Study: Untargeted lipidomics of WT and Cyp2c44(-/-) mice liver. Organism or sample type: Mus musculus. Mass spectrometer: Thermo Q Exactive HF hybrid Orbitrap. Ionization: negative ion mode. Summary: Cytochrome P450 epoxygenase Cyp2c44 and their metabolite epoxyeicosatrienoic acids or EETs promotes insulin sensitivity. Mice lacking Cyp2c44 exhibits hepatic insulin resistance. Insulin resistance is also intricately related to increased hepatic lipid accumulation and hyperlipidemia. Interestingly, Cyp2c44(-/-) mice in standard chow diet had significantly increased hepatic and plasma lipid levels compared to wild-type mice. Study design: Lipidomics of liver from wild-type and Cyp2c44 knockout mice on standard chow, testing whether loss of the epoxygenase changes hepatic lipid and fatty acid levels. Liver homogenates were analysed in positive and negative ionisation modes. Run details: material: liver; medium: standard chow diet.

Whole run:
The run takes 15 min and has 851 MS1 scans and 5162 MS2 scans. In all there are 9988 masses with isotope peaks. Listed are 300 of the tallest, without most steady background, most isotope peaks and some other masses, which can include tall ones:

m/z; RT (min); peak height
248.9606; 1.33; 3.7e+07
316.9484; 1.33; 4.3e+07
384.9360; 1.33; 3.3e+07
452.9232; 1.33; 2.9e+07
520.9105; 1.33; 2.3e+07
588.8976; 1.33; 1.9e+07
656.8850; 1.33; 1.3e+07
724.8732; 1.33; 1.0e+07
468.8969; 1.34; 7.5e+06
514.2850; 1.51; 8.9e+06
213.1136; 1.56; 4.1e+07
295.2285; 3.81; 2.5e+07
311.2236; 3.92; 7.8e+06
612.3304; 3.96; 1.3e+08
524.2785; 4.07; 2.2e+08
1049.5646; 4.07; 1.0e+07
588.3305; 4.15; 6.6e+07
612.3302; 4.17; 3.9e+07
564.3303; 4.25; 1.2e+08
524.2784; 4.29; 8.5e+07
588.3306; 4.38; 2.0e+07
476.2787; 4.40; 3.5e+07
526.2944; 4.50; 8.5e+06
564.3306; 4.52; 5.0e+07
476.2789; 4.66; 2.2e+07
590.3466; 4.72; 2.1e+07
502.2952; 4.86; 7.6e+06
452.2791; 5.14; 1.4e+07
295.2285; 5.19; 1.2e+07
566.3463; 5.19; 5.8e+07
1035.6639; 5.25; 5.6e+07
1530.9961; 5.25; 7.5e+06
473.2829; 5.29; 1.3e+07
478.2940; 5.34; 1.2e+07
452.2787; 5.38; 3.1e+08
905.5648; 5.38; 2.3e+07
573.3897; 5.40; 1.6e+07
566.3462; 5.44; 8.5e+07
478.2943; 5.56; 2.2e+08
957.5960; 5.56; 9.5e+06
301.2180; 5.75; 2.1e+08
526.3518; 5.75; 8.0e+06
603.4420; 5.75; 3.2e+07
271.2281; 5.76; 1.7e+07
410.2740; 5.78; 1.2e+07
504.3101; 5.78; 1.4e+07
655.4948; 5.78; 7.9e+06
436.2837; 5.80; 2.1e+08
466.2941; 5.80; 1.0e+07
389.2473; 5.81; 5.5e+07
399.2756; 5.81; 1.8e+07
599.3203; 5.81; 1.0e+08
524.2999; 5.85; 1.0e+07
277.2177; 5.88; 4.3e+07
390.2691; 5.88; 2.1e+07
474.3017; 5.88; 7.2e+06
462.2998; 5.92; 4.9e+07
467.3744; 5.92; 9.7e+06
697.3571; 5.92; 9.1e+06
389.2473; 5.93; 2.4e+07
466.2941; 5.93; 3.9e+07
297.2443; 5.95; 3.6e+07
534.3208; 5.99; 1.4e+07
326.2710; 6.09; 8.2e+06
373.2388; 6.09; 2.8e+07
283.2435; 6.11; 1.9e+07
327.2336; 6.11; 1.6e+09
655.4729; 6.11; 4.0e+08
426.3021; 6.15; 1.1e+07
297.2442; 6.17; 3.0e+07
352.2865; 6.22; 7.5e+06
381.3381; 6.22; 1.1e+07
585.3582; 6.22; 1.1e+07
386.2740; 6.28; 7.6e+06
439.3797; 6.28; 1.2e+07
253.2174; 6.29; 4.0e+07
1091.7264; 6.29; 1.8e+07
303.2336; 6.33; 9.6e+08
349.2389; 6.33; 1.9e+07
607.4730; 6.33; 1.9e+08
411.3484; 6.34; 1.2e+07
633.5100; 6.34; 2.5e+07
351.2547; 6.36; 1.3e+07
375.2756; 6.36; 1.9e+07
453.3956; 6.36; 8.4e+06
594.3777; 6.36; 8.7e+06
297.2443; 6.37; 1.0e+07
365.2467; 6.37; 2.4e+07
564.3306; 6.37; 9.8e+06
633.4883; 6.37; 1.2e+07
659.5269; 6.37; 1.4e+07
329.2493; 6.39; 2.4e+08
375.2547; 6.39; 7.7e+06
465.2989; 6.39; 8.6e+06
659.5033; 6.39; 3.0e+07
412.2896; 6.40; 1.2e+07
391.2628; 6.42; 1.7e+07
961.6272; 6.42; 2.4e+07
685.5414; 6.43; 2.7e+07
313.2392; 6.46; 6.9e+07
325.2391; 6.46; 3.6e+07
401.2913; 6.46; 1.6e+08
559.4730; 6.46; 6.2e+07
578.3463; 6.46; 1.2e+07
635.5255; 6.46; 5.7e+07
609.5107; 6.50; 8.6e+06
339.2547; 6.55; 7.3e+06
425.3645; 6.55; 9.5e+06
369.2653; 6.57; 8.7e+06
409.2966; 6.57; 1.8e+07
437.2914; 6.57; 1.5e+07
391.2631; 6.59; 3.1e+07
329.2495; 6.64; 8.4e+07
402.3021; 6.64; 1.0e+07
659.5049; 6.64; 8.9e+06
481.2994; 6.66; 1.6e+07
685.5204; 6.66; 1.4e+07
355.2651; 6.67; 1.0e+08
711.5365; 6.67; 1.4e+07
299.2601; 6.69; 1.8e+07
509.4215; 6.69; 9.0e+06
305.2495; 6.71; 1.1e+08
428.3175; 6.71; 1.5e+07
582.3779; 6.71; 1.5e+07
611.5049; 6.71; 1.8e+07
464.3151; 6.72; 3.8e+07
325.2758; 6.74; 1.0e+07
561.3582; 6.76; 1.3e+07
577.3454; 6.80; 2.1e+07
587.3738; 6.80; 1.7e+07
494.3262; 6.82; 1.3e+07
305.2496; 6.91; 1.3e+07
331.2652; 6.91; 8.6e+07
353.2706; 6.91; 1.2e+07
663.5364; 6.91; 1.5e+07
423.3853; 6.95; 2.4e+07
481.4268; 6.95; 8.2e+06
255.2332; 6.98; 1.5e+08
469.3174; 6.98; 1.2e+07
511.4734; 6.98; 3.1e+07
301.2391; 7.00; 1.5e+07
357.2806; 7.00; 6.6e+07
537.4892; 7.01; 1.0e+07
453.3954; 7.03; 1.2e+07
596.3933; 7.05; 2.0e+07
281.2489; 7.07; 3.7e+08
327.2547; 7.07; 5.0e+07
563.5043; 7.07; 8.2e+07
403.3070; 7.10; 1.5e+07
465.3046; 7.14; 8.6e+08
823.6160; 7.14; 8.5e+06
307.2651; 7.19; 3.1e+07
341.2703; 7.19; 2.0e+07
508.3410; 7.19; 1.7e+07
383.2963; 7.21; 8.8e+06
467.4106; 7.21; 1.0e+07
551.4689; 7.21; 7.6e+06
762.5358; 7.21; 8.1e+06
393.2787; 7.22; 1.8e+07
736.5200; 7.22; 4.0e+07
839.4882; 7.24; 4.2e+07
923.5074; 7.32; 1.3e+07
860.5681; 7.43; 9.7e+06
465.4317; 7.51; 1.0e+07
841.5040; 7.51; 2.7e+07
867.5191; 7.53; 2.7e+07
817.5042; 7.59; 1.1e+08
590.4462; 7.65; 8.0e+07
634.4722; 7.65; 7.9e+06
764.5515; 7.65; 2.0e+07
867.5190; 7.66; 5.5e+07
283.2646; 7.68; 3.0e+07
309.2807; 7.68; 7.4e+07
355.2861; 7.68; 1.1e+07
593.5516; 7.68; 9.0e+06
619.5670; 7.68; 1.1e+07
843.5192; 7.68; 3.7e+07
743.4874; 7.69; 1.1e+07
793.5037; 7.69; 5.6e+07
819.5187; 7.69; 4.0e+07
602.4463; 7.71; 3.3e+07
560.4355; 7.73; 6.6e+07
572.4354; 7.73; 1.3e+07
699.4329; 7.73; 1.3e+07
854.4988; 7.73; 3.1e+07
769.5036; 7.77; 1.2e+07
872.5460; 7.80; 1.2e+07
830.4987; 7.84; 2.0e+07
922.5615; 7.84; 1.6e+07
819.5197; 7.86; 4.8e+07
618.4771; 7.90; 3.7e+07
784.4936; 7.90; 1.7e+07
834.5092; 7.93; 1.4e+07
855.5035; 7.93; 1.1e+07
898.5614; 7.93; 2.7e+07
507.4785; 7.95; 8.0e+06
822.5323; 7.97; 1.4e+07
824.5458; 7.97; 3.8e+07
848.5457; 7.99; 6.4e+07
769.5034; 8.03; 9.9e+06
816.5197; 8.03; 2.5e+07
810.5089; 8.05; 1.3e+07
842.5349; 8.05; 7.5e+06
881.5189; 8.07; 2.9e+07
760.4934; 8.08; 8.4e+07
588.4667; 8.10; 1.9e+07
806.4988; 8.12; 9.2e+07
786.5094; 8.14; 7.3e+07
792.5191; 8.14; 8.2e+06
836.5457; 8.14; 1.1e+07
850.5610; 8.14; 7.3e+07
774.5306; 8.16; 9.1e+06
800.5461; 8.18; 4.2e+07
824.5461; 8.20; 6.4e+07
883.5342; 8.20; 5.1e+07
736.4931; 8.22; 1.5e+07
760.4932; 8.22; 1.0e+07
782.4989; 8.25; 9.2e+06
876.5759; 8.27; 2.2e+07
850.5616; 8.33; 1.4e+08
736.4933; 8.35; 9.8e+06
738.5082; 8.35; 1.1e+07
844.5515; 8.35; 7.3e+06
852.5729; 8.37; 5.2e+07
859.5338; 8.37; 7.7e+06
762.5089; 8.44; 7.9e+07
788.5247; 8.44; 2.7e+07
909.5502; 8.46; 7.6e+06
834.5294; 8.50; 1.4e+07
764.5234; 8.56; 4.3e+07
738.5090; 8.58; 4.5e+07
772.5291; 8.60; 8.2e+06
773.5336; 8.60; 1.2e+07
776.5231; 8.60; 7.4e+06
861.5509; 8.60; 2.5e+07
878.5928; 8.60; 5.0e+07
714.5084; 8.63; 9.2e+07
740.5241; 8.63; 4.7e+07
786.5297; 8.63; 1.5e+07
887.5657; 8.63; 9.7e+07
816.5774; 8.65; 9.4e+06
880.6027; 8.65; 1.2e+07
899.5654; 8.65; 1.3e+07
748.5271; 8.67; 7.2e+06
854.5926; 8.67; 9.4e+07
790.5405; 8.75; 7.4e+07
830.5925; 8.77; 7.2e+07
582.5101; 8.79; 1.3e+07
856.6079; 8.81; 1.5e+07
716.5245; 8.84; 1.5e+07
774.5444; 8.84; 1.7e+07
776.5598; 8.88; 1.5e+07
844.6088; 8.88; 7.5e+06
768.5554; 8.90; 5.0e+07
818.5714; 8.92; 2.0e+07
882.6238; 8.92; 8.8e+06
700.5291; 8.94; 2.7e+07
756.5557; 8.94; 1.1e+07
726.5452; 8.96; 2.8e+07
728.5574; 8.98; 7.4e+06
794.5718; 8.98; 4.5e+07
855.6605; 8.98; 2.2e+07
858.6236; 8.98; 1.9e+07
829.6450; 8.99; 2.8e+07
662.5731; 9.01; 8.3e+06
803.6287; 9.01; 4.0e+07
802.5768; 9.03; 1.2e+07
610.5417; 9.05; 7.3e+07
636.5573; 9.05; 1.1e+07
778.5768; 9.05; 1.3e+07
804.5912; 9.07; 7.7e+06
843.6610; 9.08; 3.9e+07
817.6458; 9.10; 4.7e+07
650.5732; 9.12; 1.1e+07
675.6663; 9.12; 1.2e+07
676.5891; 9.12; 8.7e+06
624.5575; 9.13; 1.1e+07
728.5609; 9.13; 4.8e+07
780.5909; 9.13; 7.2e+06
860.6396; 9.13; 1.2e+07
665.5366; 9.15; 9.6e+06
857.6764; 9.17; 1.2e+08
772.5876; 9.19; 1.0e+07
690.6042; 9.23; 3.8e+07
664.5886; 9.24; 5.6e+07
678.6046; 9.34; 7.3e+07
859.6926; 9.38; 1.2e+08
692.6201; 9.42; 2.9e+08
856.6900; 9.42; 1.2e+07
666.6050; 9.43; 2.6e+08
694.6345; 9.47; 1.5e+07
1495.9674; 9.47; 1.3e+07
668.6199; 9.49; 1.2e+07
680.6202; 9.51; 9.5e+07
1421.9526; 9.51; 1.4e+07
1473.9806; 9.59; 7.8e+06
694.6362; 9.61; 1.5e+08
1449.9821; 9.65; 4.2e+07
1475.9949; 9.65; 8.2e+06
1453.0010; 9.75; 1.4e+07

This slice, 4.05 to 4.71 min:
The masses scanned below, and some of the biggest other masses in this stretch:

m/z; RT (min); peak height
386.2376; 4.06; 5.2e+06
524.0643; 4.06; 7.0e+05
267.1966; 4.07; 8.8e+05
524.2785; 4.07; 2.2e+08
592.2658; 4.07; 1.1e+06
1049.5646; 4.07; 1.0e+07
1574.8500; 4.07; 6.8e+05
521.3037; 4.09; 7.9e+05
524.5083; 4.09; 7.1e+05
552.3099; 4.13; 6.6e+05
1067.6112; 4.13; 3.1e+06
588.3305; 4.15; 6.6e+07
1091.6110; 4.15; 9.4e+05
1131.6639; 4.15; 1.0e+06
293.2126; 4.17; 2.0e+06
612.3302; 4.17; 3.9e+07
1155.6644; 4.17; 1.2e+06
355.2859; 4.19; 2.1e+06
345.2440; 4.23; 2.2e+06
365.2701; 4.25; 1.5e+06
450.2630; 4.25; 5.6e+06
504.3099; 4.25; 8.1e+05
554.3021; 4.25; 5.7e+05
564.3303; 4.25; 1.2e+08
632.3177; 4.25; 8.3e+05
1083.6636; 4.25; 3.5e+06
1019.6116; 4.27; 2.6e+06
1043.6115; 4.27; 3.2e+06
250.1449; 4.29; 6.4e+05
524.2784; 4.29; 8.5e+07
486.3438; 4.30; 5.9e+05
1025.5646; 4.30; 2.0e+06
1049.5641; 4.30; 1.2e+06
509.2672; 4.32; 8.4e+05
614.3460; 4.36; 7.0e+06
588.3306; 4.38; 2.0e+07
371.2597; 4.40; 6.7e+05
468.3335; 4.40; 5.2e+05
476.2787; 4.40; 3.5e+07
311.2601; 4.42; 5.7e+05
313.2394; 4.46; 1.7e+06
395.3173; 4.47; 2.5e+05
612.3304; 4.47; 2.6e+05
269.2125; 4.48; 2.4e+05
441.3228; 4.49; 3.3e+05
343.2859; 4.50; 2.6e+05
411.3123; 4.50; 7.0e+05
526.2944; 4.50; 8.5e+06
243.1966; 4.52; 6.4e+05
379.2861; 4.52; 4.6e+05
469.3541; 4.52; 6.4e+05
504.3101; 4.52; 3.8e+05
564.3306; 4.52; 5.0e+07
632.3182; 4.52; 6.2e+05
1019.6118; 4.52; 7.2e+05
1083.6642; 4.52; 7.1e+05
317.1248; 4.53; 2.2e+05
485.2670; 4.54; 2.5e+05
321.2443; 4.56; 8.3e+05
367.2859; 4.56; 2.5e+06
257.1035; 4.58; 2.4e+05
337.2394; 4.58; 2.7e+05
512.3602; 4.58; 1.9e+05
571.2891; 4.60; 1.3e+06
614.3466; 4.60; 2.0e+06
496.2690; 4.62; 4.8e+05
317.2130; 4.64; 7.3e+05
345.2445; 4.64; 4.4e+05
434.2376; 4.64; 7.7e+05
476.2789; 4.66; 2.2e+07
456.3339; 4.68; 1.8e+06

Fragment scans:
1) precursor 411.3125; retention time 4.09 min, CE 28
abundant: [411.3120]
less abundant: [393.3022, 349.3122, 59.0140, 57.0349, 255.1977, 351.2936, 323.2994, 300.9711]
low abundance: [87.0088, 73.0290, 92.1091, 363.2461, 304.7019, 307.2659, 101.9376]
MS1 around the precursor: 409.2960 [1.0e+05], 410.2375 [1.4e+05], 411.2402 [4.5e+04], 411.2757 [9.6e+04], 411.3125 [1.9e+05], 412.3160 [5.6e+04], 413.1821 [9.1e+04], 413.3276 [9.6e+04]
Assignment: Ion formula C24H43O5-; adduct and structure open.
Fragment ions:
- 411.3120 = precursor
- 393.3022 = C24H41O4- (H2O lost)
- 349.3122 = C23H41O2- (CH2O3 lost)
- 307.2659 = C20H35O2- (C4H8O3 lost)
- 255.1977 = C15H27O3- (C9H16O2 lost)
- 87.0088 = C3H3O3-
- 73.0290 = C3H5O2-
- 59.0140 = C2H3O2-
- 57.0349 = C3H5O-

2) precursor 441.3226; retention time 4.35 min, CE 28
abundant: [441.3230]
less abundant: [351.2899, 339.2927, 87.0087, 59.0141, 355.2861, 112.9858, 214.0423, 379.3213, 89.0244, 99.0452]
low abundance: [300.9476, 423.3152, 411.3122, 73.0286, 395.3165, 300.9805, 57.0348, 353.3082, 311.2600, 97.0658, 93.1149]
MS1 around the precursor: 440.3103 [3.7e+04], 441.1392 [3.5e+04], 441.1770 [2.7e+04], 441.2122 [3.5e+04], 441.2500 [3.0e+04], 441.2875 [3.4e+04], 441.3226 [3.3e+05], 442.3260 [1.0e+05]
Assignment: Ion formula C25H45O6-; adduct and structure open.
Fragment ions:
- 441.3230 = precursor
- 411.3122 = C24H43O5- (CH2O lost)
- 395.3165 = C24H43O4- (CH2O2 lost)
- 379.3213 = C24H43O3- (CH2O3 lost)
- 355.2861 = C21H39O4- (C4H6O2 lost)
- 353.3082 = C22H41O3- (C3H4O3 lost)
- 351.2899 = C22H39O3- (C3H6O3 lost)
- 311.2600 = C19H35O3- (C6H10O3 lost)
- 99.0452 = C5H7O2-
- 97.0658 = C6H9O-
- 89.0244 = C3H5O3-
- 87.0087 = C3H3O3-
- 59.0141 = C2H3O2-
- 57.0348 = C3H5O-

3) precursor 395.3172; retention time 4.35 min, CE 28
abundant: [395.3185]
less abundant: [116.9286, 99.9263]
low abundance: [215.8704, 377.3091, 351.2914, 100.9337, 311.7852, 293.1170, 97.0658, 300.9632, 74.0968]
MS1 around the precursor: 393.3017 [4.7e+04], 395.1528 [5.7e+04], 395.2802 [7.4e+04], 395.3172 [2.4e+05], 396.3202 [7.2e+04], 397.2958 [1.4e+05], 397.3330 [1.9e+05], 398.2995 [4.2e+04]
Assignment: Best ion formula, uncertain: C24H43O4-. A better scan would help confirm this.

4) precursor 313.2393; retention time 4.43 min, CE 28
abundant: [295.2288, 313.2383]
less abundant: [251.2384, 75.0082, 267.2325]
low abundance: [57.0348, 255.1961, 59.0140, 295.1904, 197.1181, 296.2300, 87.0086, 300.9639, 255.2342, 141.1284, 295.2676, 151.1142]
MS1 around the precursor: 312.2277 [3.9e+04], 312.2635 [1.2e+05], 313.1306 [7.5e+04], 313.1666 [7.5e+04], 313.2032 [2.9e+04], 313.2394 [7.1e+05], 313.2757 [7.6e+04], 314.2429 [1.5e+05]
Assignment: Best ion formula, uncertain: C18H33O4-.
Fragment ions:
- 313.2383 = precursor
- 295.2288 = C18H31O3- (H2O lost)
- 267.2325 = C17H31O2- (CH2O2 lost)
- 255.1961 = C15H27O3- (C3H6O lost)
- 251.2384 = C17H31O- (CH2O3 lost)
- 75.0082 = C2H3O3-
- 59.0140 = C2H3O2-
- 57.0348 = C3H5O-

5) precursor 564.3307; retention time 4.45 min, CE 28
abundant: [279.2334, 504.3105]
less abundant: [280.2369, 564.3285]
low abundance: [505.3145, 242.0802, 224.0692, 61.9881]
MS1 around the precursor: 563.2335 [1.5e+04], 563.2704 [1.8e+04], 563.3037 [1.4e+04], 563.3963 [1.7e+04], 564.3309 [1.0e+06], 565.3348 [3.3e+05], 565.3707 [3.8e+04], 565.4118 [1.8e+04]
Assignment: lysophosphatidylcholine; LPC 18:2; C26H50NO7P; [M+HCOO]-.
Fragment ions:
- 564.3285 = precursor
- 504.3105 = C25H47NO7P- (C2H4O2 lost)
- 279.2334 = C18H31O2-

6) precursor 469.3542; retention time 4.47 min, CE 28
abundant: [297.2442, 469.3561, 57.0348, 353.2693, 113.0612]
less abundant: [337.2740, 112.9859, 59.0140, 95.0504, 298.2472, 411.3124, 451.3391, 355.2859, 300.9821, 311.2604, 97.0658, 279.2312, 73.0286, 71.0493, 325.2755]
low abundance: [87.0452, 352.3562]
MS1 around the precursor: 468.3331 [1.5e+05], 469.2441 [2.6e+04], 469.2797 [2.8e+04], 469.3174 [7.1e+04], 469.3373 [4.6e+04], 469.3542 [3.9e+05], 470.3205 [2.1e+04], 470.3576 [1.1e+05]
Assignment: C27H49O6-; most likely C27H50O6 as [M-H]-. No structure assigned.
Fragment ions:
- 469.3561 = precursor
- 411.3124 = C24H43O5- (C3H6O lost)
- 355.2859 = C21H39O4- (C6H10O2 lost)
- 353.2693 = C21H37O4- (C6H12O2 lost)
- 337.2740 = C21H37O3- (C6H12O3 lost)
- 325.2755 = C20H37O3- (C7H12O3 lost)
- 311.2604 = C19H35O3- (C8H14O3 lost)
- 297.2442 = C18H33O3- (C9H16O3 lost)
- 113.0612 = C6H9O2-
- 97.0658 = C6H9O-
- 95.0504 = C6H7O-
- 87.0452 = C4H7O2-
- 73.0286 = C3H5O2-
- 59.0140 = C2H3O2-
- 57.0348 = C3H5O-

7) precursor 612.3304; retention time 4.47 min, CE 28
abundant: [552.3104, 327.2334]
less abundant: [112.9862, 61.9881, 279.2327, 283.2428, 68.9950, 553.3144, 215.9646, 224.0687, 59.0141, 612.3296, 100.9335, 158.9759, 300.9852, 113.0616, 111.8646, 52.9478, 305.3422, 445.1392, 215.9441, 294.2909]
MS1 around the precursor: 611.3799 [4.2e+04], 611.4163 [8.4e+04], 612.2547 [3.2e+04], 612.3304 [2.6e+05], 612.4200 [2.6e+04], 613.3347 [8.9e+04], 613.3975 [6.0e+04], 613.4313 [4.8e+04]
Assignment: Lipid: LPC 22:6 (C30H50NO7P, [M+HCOO]-).
Fragment ions:
- 612.3296 = precursor
- 552.3104 = C29H47NO7P- (C2H4O2 lost)
- 327.2334 = C22H31O2-
- 283.2428 = C21H31-
- 279.2327 = C18H31O2-
- 224.0687 = C7H15NO5P-
- 113.0616 = C6H9O2-
- 59.0141 = C2H3O2-

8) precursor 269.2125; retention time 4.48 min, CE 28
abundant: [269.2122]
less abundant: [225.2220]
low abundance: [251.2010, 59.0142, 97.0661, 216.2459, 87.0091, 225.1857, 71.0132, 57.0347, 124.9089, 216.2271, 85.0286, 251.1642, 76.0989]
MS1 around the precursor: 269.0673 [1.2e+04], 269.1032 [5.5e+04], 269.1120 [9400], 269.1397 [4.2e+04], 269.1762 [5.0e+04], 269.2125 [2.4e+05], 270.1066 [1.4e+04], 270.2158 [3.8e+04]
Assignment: Ion formula C16H29O3-; adduct and structure open.
Fragment ions:
- 269.2122 = precursor
- 251.2010 = C16H27O2- (H2O lost)
- 225.2220 = C15H29O- (CO2 lost)
- 225.1857 = C14H25O2- (C2H4O lost)
- 97.0661 = C6H9O- (C10H20O2 lost)
- 87.0091 = C3H3O3- (C13H26 lost)
- 71.0132 = C3H3O2- (C13H26O lost)
- 59.0142 = C2H3O2-
- 57.0347 = C3H5O-

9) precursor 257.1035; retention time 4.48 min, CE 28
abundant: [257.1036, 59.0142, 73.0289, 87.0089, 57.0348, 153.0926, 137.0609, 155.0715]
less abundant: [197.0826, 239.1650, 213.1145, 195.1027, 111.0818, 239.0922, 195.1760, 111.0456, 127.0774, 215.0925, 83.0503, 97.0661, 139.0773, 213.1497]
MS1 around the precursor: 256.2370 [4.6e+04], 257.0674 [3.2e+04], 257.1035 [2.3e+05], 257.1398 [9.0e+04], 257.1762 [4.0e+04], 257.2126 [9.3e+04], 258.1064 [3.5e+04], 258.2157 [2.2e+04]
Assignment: Ion formula C12H17O6-; adduct and structure open.
Fragment ions:
- 257.1036 = precursor
- 239.0922 = C12H15O5- (H2O lost)
- 215.0925 = C10H15O5- (C2H2O lost)
- 213.1145 = C11H17O4- (CO2 lost)
- 197.0826 = C10H13O4- (C2H4O2 lost)
- 195.1027 = C11H15O3- (CH2O3 lost)
- 155.0715 = C8H11O3- (C4H6O3 lost)
- 153.0926 = C9H13O2- (C3H4O4 lost)
- 139.0773 = C8H11O2- (C4H6O4 lost)
- 137.0609 = C8H9O2- (C4H8O4 lost)
- 127.0774 = C7H11O2- (C5H6O4 lost)
- 111.0818 = C7H11O- (C5H6O5 lost)
- 111.0456 = C6H7O2- (C6H10O4 lost)
- 97.0661 = C6H9O- (C6H8O5 lost)
- 87.0089 = C3H3O3- (C9H14O3 lost)
- 83.0503 = C5H7O- (C7H10O5 lost)
- 73.0289 = C3H5O2- (C9H12O4 lost)
- 59.0142 = C2H3O2- (C10H14O4 lost)
- 57.0348 = C3H5O-

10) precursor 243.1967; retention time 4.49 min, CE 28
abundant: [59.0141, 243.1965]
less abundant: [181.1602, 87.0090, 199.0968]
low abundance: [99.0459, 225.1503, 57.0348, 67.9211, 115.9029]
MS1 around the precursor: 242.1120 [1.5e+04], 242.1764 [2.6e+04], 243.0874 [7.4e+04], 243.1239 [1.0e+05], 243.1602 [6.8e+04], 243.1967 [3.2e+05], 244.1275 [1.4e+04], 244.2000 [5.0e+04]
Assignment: Ion formula C14H27O3-; adduct and structure open.
Fragment ions:
- 243.1965 = precursor
- 181.1602 = C12H21O- (C2H6O2 lost)
- 99.0459 = C5H7O2- (C9H20O lost)
- 87.0090 = C3H3O3- (C11H24 lost)
- 59.0141 = C2H3O2- (C12H24O lost)

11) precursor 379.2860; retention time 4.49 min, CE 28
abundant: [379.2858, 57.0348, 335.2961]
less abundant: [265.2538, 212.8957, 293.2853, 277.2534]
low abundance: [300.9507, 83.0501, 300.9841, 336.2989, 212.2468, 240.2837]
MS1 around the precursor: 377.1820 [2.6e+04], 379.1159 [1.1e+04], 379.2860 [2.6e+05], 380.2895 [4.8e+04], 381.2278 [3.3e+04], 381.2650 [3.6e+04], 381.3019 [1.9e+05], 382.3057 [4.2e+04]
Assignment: C23H39O4-; most likely C23H40O4 as [M-H]-. No structure assigned.
Fragment ions:
- 379.2858 = precursor
- 335.2961 = C22H39O2- (CO2 lost)
- 293.2853 = C20H37O- (C3H2O3 lost)
- 277.2534 = C19H33O- (C4H6O3 lost)
- 265.2538 = C18H33O- (C5H6O3 lost)
- 83.0501 = C5H7O-
- 57.0348 = C3H5O-

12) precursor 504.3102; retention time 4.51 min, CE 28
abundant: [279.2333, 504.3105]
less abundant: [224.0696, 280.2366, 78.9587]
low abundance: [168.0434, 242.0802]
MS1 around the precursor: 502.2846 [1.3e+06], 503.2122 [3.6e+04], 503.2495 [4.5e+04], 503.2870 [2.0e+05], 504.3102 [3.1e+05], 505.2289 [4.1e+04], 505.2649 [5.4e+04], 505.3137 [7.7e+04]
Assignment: Appears at about the same time as scan 5, which has this ion among its fragments, so it may be a piece broken off in the ion source. Without that clue: Ion formula C25H47NO7P-; adduct and structure open. Class: Glycerophospholipids.
Fragment ions:
- 504.3105 = precursor
- 279.2333 = C18H31O2-
- 224.0696 = C7H15NO5P-
- 78.9587 = O3P-

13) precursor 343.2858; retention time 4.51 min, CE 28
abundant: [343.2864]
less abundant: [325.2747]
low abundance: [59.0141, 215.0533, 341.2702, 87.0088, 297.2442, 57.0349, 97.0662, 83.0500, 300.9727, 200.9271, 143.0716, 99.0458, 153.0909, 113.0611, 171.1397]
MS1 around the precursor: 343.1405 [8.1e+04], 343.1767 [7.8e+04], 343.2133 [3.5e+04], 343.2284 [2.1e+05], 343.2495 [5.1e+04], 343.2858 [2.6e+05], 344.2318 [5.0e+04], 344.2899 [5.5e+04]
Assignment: Ion formula C20H39O4-; adduct and structure open. Class: Fatty Acyls.
Fragment ions:
- 343.2864 = precursor
- 325.2747 = C20H37O3- (H2O lost)
- 297.2442 = C18H33O3- (C2H6O lost)
- 171.1397 = C10H19O2- (C10H20O2 lost)
- 143.0716 = C7H11O3-
- 113.0611 = C6H9O2-
- 99.0458 = C5H7O2-
- 97.0662 = C6H9O-
- 87.0088 = C3H3O3-
- 83.0500 = C5H7O-
- 59.0141 = C2H3O2-
- 57.0349 = C3H5O-

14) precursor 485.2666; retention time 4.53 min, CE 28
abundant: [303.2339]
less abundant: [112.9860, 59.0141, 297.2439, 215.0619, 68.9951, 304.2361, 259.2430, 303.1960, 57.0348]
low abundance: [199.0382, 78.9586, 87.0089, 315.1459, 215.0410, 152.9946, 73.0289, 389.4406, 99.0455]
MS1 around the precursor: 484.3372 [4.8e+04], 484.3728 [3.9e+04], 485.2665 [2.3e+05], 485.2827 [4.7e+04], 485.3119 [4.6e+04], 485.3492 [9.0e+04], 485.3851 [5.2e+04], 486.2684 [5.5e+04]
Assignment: C25H42O7P-; most likely C25H43O7P as [M-H]-. No structure assigned. Class: Glycerophospholipids.
Possible structures for C25H43O7P [M-H]- (probability):
- CCCCCC=CCC=CCC=CCC=CCCCC(=O)OCC(O)COP(=O)(O)OCC (in silico), p=10%
- CCCCCC=CCC=CCC=CCC=CCCCC(=O)OC(CO)COP(=O)(O)OCC (in silico), p=7%
- something else, p=83%
Fragment ions:
- 303.2339 = C20H31O2- (C5H11O5P lost)
- 303.1960 = C19H27O3- (C6H15O4P lost)
- 297.2439 = C18H33O3- (C7H9O4P lost)
- 259.2430 = C19H31-
- 199.0382 = C5H12O6P-
- 78.9586 = O3P-
- 59.0141 = C2H3O2-
- 57.0348 = C3H5O-

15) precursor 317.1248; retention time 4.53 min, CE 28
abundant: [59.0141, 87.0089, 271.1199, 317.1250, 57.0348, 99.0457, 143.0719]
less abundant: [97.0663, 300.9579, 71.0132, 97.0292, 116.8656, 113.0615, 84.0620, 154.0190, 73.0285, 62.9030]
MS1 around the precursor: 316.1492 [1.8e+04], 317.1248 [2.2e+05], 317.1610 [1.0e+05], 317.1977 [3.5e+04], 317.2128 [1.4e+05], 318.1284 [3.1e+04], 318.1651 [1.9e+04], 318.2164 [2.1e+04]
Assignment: Ion formula C14H21O8-; adduct and structure open.
Fragment ions:
- 317.1250 = precursor
- 271.1199 = C13H19O6- (CH2O2 lost)
- 143.0719 = C7H11O3- (C7H10O5 lost)
- 113.0615 = C6H9O2-
- 99.0457 = C5H7O2-
- 97.0663 = C6H9O-
- 97.0292 = C5H5O2-
- 87.0089 = C3H3O3-
- 71.0132 = C3H3O2-
- 59.0141 = C2H3O2-
- 57.0348 = C3H5O-

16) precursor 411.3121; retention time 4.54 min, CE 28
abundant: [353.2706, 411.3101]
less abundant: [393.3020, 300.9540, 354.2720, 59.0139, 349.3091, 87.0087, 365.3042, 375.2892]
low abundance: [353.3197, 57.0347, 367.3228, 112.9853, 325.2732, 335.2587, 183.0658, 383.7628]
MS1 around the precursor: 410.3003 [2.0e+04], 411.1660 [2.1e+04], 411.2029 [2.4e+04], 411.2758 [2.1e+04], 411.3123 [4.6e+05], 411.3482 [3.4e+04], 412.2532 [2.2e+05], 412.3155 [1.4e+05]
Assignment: Ion formula C24H43O5-; adduct and structure open.
Fragment ions:
- 411.3101 = precursor
- 393.3020 = C24H41O4- (H2O lost)
- 353.2706 = C21H37O4- (C3H6O lost)
- 87.0087 = C3H3O3-
- 59.0139 = C2H3O2-

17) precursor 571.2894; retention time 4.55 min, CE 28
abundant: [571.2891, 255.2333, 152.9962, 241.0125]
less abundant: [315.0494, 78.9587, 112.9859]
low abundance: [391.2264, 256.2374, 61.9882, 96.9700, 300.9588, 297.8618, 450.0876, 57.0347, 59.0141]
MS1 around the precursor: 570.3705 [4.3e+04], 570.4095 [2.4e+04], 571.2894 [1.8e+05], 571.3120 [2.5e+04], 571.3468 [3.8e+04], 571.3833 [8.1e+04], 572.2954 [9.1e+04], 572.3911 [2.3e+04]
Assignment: Ion formula C25H48O12P-; adduct and structure open. Class: Glycerophospholipids.
Fragment ions:
- 571.2891 = precursor
- 391.2264 = C19H36O6P- (C6H12O6 lost)
- 315.0494 = C9H16O10P-
- 255.2333 = C16H31O2-
- 241.0125 = C6H10O8P-
- 152.9962 = C3H6O5P-
- 78.9587 = O3P-

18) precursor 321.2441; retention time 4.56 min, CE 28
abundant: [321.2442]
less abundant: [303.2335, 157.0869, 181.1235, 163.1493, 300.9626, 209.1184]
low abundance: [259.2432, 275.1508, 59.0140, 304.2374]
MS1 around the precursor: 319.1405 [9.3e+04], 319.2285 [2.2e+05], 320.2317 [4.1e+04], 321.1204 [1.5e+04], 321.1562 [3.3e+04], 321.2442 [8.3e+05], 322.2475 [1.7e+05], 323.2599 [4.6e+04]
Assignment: Ion formula C20H33O3-; adduct and structure open. Class: Fatty Acyls.
Fragment ions:
- 321.2442 = precursor
- 303.2335 = C20H31O2- (H2O lost)
- 259.2432 = C19H31- (CH2O3 lost)
- 209.1184 = C12H17O3- (C8H16 lost)
- 181.1235 = C11H17O2- (C9H16O lost)
- 163.1493 = C12H19- (C8H14O3 lost)
- 157.0869 = C8H13O3- (C12H20 lost)
- 59.0140 = C2H3O2-

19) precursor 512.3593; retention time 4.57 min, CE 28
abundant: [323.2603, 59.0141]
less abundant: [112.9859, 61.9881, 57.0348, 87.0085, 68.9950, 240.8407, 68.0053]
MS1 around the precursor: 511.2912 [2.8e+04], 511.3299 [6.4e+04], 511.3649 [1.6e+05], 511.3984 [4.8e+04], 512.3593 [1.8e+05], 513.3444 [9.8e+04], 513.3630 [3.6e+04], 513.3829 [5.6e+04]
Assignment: Best ion formula, uncertain: C28H50NO7-.
Fragment ions:
- 323.2603 = C20H35O3- (C8H15NO4 lost)
- 87.0085 = C3H3O3-
- 59.0141 = C2H3O2-
- 57.0348 = C3H5O-

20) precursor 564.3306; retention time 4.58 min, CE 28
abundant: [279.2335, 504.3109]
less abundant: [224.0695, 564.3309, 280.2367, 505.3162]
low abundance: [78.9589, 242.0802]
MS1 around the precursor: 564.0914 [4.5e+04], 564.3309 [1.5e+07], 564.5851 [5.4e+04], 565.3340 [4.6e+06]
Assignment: lysophosphatidylcholine; LPC 18:2; C26H50NO7P; [M+HCOO]-.
Fragment ions:
- 564.3309 = precursor
- 504.3109 = C25H47NO7P- (C2H4O2 lost)
- 279.2335 = C18H31O2-
- 224.0695 = C7H15NO5P-

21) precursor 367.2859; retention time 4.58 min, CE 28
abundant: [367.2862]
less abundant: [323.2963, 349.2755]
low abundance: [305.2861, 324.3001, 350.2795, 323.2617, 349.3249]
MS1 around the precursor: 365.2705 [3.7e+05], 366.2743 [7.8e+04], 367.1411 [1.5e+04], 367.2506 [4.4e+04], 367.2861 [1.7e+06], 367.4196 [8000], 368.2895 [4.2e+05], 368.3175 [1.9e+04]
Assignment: C22H39O4-; most likely C22H40O4 as [M-H]-. No structure assigned.
Fragment ions:
- 367.2862 = precursor
- 349.2755 = C22H37O3- (H2O lost)
- 323.2963 = C21H39O2- (CO2 lost)
- 305.2861 = C21H37O- (CH2O3 lost)

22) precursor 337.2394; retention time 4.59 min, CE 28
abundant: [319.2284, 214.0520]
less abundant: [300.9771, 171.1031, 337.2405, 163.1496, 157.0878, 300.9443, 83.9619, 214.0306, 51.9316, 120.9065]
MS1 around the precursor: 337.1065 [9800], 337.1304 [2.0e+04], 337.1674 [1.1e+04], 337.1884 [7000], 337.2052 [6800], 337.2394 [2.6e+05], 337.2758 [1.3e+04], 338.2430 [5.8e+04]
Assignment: Ion formula C20H33O4-; adduct and structure open.
Fragment ions:
- 337.2405 = precursor
- 319.2284 = C20H31O3- (H2O lost)
- 171.1031 = C9H15O3- (C11H18O lost)
- 163.1496 = C12H19- (C8H14O4 lost)
- 157.0878 = C8H13O3- (C12H20O lost)

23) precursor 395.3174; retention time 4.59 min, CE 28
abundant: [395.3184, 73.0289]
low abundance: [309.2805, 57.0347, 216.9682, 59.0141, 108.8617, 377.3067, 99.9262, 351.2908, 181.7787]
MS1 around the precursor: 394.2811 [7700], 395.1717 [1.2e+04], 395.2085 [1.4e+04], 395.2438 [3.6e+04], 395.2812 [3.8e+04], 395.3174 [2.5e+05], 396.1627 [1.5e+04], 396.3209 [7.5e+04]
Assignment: Ion formula C24H43O4-; adduct and structure open.
Fragment ions:
- 395.3184 = precursor
- 377.3067 = C24H41O3- (H2O lost)
- 351.2908 = C22H39O3- (C2H4O lost)
- 309.2805 = C20H37O2- (C4H6O2 lost)
- 73.0289 = C3H5O2-
- 59.0141 = C2H3O2-
- 57.0347 = C3H5O-

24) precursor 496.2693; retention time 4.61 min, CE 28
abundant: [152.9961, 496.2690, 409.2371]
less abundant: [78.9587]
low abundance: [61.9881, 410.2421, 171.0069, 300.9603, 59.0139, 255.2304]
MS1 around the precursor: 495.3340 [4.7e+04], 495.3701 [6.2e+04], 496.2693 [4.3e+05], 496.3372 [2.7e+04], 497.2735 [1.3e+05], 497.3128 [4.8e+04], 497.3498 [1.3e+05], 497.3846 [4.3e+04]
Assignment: Ion formula C22H43NO9P-; adduct and structure open. Class: Glycerophospholipids.
Fragment ions:
- 496.2690 = precursor
- 409.2371 = C19H38O7P- (C3H5NO2 lost)
- 152.9961 = C3H6O5P-
- 78.9587 = O3P-

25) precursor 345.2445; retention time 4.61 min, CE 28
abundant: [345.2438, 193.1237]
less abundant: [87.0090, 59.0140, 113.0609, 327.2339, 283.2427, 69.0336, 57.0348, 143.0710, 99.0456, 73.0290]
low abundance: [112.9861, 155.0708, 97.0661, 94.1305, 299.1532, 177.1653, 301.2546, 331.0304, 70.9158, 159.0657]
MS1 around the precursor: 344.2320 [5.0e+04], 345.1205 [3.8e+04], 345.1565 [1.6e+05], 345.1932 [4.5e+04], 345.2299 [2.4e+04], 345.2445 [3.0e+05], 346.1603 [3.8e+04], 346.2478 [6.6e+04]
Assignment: Tentatively the lipid FA 22:5;O (C22H34O3, [M-H]-). The spectrum may be mixed.
Fragment ions:
- 345.2438 = precursor
- 327.2339 = C22H31O2- (H2O lost)
- 301.2546 = C21H33O- (CO2 lost)
- 283.2427 = C21H31- (CH2O3 lost)
- 193.1237 = C12H17O2- (C10H16O lost)
- 177.1653 = C13H21- (C9H12O3 lost)
- 155.0708 = C8H11O3- (C14H22 lost)
- 143.0710 = C7H11O3-
- 113.0609 = C6H9O2-
- 99.0456 = C5H7O2-
- 97.0661 = C6H9O-
- 87.0090 = C3H3O3-
- 73.0290 = C3H5O2-
- 59.0140 = C2H3O2-
- 57.0348 = C3H5O-

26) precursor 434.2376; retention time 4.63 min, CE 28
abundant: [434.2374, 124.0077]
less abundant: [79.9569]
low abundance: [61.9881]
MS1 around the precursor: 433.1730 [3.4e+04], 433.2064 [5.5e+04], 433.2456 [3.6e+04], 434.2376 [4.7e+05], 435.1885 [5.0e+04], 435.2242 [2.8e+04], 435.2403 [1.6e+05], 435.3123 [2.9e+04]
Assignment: Best ion formula, uncertain: C24H36NO4S-.
Fragment ions:
- 434.2374 = precursor
- 124.0077 = C2H6NO3S-

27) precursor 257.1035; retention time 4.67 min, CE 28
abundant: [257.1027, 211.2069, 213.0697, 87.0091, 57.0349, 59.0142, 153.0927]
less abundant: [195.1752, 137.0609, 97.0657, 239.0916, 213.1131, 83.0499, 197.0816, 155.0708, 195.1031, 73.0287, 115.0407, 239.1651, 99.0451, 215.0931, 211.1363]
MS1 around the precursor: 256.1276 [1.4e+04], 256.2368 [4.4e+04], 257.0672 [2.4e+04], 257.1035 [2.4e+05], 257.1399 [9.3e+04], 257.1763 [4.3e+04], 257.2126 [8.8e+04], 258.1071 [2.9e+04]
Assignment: Ion formula C12H17O6-; adduct and structure open. The spectrum may be mixed.
Fragment ions:
- 257.1027 = precursor
- 215.0931 = C10H15O5- (C2H2O lost)
- 213.1131 = C11H17O4- (CO2 lost)
- 197.0816 = C10H13O4- (C2H4O2 lost)
- 195.1031 = C11H15O3- (CH2O3 lost)
- 155.0708 = C8H11O3- (C4H6O3 lost)
- 153.0927 = C9H13O2- (C3H4O4 lost)
- 137.0609 = C8H9O2- (C4H8O4 lost)
- 115.0407 = C5H7O3- (C7H10O3 lost)
- 99.0451 = C5H7O2- (C7H10O4 lost)
- 97.0657 = C6H9O- (C6H8O5 lost)
- 87.0091 = C3H3O3- (C9H14O3 lost)
- 83.0499 = C5H7O- (C7H10O5 lost)
- 73.0287 = C3H5O2- (C9H12O4 lost)
- 59.0142 = C2H3O2- (C10H14O4 lost)
- 57.0349 = C3H5O-

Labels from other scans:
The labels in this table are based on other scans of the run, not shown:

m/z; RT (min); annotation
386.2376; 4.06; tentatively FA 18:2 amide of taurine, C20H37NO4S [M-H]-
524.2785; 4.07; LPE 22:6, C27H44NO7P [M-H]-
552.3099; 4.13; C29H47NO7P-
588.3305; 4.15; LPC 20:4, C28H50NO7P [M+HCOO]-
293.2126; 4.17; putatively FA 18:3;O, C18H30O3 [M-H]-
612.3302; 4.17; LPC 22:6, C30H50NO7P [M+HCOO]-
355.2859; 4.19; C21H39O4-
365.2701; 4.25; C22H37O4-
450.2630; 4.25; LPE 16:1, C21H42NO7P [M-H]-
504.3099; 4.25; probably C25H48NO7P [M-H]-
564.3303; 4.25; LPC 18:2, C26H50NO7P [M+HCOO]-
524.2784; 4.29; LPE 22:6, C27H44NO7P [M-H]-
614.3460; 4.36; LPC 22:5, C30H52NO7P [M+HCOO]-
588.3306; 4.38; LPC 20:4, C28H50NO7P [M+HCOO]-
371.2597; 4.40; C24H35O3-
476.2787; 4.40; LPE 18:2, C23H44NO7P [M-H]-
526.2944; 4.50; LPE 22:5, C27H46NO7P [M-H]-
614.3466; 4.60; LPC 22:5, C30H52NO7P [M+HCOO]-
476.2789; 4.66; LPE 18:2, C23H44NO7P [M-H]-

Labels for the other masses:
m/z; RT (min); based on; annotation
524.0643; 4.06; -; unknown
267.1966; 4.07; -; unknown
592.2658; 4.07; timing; probably [M-H+HCOONa]- of the molecule that gives 524.2785 (LPE 22:6)
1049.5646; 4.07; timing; probably [2M-H]- of the molecule that gives 524.2785 (LPE 22:6)
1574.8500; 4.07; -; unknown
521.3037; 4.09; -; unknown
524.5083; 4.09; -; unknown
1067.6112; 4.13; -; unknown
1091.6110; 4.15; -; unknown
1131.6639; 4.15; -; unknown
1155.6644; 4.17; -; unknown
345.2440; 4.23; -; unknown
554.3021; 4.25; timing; probably [M+Cl]- of the molecule that gives 564.3303 (LPC 18:2)
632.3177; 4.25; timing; probably [M+HCOO+HCOONa]- of the molecule that gives 564.3303 (LPC 18:2)
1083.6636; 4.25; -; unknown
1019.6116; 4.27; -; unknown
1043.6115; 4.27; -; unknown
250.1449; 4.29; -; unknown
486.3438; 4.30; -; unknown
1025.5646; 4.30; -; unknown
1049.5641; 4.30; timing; probably [2M-H]- of the molecule that gives 524.2784 (LPE 22:6)
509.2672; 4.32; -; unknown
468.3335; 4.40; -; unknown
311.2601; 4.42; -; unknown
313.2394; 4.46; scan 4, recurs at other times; tentatively C18H33O4- (perhaps background, or a peak's tail)
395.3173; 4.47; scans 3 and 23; tentatively C24H43O4-
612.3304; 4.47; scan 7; LPC 22:6, C30H50NO7P [M+HCOO]-
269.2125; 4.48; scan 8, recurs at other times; C16H29O3- (perhaps background, or a peak's tail)
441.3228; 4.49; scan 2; C25H45O6-
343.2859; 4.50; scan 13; C20H39O4-
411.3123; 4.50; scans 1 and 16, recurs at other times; C24H43O5- (perhaps background, or a peak's tail)
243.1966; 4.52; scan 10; C14H27O3-
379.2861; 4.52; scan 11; probably C23H40O4 [M-H]-
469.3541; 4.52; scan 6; probably C27H50O6 [M-H]-
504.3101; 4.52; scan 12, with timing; C25H47NO7P-, probably an in-source fragment of the molecule that gives 564.3306 (LPC 18:2)
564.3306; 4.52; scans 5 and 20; LPC 18:2, C26H50NO7P [M+HCOO]-
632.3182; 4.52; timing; probably [M+HCOO+HCOONa]- of the molecule that gives 564.3306 (LPC 18:2)
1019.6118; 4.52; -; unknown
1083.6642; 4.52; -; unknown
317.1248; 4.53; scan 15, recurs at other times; C14H21O8- (perhaps background, or a peak's tail)
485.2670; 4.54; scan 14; probably C25H43O7P [M-H]-
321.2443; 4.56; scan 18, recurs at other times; C20H33O3- (perhaps background, or a peak's tail)
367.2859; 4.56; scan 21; probably C22H40O4 [M-H]-
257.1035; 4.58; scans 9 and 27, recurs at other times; C12H17O6- (perhaps background, or a peak's tail)
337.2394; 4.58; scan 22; C20H33O4-
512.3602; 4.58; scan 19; tentatively C28H50NO7-
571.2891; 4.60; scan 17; C25H48O12P-
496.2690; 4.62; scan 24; C22H43NO9P-
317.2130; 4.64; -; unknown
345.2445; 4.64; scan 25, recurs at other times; tentatively FA 22:5;O, C22H34O3 [M-H]- (the spectrum may be mixed) (perhaps background, or a peak's tail)
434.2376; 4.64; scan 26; tentatively C24H36NO4S-
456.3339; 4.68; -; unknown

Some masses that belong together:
- At 4.07 min, 3 masses probably come from one molecule, LPE 22:6 (C27H44NO7P): 524.2785 [M-H]-, 592.2658 [M-H+HCOONa]- and 1049.5646 [2M-H]-.
- At 4.25 min, 3 masses probably come from one molecule, LPC 18:2 (C26H50NO7P): 564.3303 [M+HCOO]-, 554.3021 [M+Cl]- and 632.3177 [M+HCOO+HCOONa]-.
- At 4.29 min, 2 masses probably come from one molecule, LPE 22:6 (C27H44NO7P): 524.2784 [M-H]- and 1049.5641 [2M-H]-.
- At 4.52 min, 3 masses probably come from one molecule, LPC 18:2 (C26H50NO7P): 564.3306 [M+HCOO]-, 632.3182 [M+HCOO+HCOONa]- and 504.3101 fragment.